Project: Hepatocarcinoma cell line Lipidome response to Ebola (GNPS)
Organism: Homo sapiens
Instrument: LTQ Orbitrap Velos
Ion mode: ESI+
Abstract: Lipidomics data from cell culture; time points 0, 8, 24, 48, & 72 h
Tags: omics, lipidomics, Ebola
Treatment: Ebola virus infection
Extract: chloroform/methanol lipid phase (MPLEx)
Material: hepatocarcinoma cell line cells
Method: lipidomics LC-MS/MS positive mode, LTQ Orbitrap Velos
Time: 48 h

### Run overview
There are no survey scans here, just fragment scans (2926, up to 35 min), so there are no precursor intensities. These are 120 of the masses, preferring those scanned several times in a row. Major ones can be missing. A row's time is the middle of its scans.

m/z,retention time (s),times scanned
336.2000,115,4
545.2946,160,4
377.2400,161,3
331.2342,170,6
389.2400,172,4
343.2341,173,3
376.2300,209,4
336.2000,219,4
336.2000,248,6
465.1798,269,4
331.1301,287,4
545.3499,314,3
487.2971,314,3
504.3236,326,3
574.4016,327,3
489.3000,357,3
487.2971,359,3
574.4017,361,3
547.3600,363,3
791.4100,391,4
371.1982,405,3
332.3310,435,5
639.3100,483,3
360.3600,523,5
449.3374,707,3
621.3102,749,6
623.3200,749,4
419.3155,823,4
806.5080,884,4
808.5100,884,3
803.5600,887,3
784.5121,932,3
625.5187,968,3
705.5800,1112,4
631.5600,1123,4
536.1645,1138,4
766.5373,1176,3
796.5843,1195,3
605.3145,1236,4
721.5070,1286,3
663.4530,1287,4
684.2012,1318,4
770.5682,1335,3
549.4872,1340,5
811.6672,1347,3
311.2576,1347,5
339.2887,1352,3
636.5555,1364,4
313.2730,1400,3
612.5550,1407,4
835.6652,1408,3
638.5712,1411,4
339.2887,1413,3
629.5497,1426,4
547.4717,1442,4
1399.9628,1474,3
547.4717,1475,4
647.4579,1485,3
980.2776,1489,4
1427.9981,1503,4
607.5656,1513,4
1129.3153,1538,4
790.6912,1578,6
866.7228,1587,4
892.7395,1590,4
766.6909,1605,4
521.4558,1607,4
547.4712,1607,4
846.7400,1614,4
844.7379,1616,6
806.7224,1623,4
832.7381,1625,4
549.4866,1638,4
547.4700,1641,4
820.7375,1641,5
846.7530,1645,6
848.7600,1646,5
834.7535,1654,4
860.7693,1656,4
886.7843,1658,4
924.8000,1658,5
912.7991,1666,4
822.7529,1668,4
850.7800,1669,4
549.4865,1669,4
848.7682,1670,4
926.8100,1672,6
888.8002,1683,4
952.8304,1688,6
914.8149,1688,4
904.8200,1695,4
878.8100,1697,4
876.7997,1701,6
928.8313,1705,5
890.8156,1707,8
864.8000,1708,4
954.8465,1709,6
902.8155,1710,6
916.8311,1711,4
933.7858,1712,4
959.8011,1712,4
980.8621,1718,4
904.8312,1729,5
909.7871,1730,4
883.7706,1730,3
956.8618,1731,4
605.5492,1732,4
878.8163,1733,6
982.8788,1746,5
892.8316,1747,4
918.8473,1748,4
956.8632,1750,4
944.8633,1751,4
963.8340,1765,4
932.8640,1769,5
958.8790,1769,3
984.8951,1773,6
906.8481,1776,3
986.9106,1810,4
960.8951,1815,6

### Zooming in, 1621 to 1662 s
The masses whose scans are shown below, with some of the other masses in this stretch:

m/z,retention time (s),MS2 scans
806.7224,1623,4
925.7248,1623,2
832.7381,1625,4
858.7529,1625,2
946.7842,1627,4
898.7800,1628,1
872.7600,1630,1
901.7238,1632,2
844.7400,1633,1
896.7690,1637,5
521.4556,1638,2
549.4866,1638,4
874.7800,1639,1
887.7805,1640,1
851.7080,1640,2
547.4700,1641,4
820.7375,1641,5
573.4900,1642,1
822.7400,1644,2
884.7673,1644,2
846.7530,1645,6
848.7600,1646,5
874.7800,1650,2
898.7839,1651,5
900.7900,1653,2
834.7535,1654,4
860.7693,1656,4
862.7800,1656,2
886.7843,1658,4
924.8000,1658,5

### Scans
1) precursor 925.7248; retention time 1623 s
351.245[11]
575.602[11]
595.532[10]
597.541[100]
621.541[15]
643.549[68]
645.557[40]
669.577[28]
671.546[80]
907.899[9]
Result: The ion is C59H98NaO6+. This scan alone may not settle the call.

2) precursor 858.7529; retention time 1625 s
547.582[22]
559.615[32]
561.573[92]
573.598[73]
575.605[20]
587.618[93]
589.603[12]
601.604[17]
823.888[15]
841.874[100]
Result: Best ion formula, uncertain: C54H100NO6+.

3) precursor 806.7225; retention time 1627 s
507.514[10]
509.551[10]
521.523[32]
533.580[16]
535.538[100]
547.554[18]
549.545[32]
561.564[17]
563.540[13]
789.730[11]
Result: Best ion formula, uncertain: C50H96NO6+. Some main peaks are unassigned, so the spectrum may be mixed.

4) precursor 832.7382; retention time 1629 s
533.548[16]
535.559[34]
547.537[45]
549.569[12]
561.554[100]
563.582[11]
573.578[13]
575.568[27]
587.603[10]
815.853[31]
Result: Best ion formula, uncertain: C52H98NO6+. Some main peaks are unassigned, so the spectrum may be mixed.

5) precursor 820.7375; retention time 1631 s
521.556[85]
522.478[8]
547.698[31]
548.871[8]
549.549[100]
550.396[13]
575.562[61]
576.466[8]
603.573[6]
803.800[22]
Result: Best ion formula, uncertain: C51H98NO6+. This scan alone may not settle the call.

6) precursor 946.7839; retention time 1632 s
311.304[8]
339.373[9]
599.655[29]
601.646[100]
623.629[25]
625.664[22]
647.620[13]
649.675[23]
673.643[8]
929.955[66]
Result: Best ion formula, uncertain: C61H104NO6+.

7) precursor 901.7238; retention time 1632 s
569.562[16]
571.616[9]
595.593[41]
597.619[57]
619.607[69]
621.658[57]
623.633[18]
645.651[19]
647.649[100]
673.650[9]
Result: Best ion formula, uncertain: C57H98NaO6+.
Peaks: 597.619 C39H81O3+ | 623.633 C41H83O3+ | 645.651 C42H86NaO2+ | 673.650 C45H85O3+

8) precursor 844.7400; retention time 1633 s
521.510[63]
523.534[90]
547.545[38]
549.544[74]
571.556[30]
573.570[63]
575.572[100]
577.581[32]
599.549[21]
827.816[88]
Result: Best ion formula, uncertain: C53H98NO6+. This scan alone may not settle the call.

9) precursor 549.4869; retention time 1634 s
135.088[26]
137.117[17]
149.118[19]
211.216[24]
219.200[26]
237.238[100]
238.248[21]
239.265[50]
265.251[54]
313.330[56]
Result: Best ion formula, uncertain: C35H65O4+. This scan alone may not settle the call.

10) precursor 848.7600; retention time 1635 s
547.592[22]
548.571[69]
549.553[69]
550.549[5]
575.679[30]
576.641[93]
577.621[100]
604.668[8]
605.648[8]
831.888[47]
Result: The ion is C53H100NO6+. The selected precursor is its M+2 isotope peak.

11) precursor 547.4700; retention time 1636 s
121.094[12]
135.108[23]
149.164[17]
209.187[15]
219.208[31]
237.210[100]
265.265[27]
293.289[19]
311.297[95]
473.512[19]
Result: Best ion formula, uncertain: C35H63O4+. This scan alone may not settle the call. Some main peaks are unassigned, so the spectrum may be mixed.

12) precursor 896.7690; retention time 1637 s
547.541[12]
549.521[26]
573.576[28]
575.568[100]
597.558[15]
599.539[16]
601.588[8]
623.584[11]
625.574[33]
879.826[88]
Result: Best ion formula, uncertain: C57H102NO6+.

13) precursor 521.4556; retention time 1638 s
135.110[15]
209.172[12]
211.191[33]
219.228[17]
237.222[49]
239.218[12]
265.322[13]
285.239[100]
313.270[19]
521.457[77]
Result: Best ion formula, uncertain: C33H61O4+. Some main peaks are unassigned, so the spectrum may be mixed.

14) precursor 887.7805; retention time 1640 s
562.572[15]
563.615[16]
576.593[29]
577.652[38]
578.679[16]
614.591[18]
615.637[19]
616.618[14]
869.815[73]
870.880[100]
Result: Best ion formula, uncertain: C55H103N2O6+. Another ion of the same compound would help confirm this.

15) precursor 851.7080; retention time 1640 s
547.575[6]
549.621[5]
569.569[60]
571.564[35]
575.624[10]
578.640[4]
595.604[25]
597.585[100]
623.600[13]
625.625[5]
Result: The ion is C53H96NaO6+. This scan alone may not settle the call.

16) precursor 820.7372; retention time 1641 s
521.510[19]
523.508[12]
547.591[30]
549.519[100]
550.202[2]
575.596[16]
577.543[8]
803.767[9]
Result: The ion is C51H98NO6+. This scan alone may not settle the call. Some main peaks are unassigned, so the spectrum may be mixed.

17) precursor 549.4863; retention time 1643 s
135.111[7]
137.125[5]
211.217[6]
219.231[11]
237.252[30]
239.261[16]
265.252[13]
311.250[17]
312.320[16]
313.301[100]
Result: The ion is C35H65O4+. This scan alone may not settle the call. Some main peaks are unassigned, so the spectrum may be mixed.

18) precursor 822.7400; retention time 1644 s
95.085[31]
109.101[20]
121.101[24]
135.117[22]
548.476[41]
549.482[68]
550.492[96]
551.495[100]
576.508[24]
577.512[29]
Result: Small ions: 135.117 C10H15+, 121.101 C9H13+, 109.101 C8H13+, 95.085 C7H11+.

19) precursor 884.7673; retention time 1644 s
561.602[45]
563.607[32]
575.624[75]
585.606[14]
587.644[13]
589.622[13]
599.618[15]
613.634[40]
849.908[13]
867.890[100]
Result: The ion is C56H102NO6+. This scan alone may not settle the call.

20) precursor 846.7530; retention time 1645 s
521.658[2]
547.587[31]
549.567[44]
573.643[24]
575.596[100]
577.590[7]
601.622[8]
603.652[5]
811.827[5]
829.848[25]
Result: Best ion formula, uncertain: C53H100NO6+.

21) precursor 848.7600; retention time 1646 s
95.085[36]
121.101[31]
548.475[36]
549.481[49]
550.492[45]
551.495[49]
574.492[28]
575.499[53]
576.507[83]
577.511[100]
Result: Best ion formula, uncertain: C53H100NO6+. The selected precursor is its M+2 isotope peak.

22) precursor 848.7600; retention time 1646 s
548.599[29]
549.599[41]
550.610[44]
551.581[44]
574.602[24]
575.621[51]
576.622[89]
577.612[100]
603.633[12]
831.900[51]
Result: The ion is C53H100NO6+. The selected precursor is its M+2 isotope peak.

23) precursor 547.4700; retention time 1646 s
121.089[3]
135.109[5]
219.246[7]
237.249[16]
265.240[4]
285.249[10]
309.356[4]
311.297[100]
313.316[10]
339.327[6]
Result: The ion is C35H63O4+. This scan alone may not settle the call.

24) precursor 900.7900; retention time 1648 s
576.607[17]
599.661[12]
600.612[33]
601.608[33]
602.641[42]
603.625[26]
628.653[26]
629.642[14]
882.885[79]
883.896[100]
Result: Best ion formula, uncertain: C57H104NO6+. The selected precursor is its M+2 isotope peak.

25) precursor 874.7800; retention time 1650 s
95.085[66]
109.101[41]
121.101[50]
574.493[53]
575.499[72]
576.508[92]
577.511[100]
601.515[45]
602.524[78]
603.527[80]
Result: Small ions: 121.101 C9H13+, 109.101 C8H13+, 95.085 C7H11+.

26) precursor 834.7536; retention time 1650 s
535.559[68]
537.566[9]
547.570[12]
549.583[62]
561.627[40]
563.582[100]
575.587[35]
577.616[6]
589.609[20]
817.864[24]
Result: The ion is C52H100NO6+. This scan alone may not settle the call.

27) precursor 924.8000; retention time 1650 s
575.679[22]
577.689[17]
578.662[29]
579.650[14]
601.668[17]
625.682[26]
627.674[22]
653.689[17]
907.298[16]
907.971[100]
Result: Best ion formula, uncertain: C59H106NO6+.

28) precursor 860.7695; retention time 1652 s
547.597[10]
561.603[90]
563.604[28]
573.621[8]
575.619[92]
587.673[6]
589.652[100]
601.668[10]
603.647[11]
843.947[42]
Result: Best ion formula, uncertain: C54H102NO6+.

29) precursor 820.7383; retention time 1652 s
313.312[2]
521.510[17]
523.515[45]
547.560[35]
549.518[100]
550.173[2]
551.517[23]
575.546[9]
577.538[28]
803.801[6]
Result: Best ion formula, uncertain: C51H98NO6+. This scan alone may not settle the call. Some main peaks are unassigned, so the spectrum may be mixed.

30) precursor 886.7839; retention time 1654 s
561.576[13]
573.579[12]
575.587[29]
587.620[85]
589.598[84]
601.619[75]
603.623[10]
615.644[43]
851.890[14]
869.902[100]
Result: Best ion formula, uncertain: C56H104NO6+.

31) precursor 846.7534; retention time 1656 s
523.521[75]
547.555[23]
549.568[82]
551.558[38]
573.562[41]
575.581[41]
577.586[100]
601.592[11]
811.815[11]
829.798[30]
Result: Best ion formula, uncertain: C53H100NO6+.

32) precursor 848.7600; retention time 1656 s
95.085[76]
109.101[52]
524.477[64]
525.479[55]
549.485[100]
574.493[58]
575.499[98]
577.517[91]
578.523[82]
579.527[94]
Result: The ion is C53H100NO6+. The selected precursor is its M+2 isotope peak.

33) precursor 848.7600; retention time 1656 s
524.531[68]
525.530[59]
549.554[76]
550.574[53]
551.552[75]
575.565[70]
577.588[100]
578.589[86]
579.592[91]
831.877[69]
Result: Best ion formula, uncertain: C53H100NO6+. The selected precursor is its M+2 isotope peak.

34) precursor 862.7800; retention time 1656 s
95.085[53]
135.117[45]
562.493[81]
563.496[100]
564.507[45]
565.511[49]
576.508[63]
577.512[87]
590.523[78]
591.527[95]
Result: Small ions: 135.117 C10H15+, 95.085 C7H11+.

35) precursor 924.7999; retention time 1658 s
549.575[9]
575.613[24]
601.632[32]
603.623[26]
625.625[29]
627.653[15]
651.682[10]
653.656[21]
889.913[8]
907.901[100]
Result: Best ion formula, uncertain: C59H106NO6+.

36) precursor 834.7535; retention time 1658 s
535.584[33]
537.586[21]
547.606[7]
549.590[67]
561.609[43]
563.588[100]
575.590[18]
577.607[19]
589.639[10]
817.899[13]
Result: The ion is C52H100NO6+. This scan alone may not settle the call.

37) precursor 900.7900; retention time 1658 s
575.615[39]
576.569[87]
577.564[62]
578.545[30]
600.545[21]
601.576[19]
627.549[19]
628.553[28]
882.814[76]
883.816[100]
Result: Best ion formula, uncertain: C57H104NO6+. The selected precursor is its M+2 isotope peak.

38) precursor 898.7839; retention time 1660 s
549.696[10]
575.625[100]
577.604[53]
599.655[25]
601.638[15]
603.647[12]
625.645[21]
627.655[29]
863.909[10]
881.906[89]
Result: Best ion formula, uncertain: C57H104NO6+.

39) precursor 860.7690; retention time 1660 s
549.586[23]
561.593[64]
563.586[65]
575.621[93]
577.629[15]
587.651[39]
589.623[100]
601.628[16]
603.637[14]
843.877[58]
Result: Best ion formula, uncertain: C54H102NO6+. This scan alone may not settle the call.

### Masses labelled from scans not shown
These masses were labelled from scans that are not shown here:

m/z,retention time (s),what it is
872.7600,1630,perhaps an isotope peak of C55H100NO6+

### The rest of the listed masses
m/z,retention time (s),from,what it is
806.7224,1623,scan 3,tentatively C50H96NO6+ (the spectrum may be mixed)
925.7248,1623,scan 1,probably C59H98NaO6+
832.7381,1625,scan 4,tentatively C52H98NO6+ (the spectrum may be mixed)
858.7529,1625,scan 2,tentatively C54H100NO6+
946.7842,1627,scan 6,tentatively C61H104NO6+
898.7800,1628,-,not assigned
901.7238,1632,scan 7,tentatively C57H98NaO6+
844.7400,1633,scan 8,tentatively C53H98NO6+
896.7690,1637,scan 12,tentatively C57H102NO6+
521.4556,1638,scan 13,tentatively C33H61O4+ (the spectrum may be mixed)
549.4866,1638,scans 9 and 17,tentatively C35H65O4+
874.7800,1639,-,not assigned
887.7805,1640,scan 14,tentatively C55H103N2O6+
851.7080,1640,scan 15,probably C53H96NaO6+
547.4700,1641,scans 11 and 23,tentatively C35H63O4+ (the spectrum may be mixed)
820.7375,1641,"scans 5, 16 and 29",tentatively C51H98NO6+
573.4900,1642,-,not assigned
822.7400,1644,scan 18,not assigned
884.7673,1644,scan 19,probably C56H102NO6+
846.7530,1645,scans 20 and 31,tentatively C53H100NO6+
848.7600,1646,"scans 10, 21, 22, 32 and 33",perhaps an isotope peak of C53H100NO6+
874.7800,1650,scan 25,not assigned
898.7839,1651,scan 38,tentatively C57H104NO6+
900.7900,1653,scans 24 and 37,perhaps an isotope peak of C57H104NO6+
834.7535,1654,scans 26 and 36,probably C52H100NO6+
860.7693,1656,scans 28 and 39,tentatively C54H102NO6+
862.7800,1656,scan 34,not assigned
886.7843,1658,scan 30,tentatively C56H104NO6+
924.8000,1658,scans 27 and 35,tentatively C59H106NO6+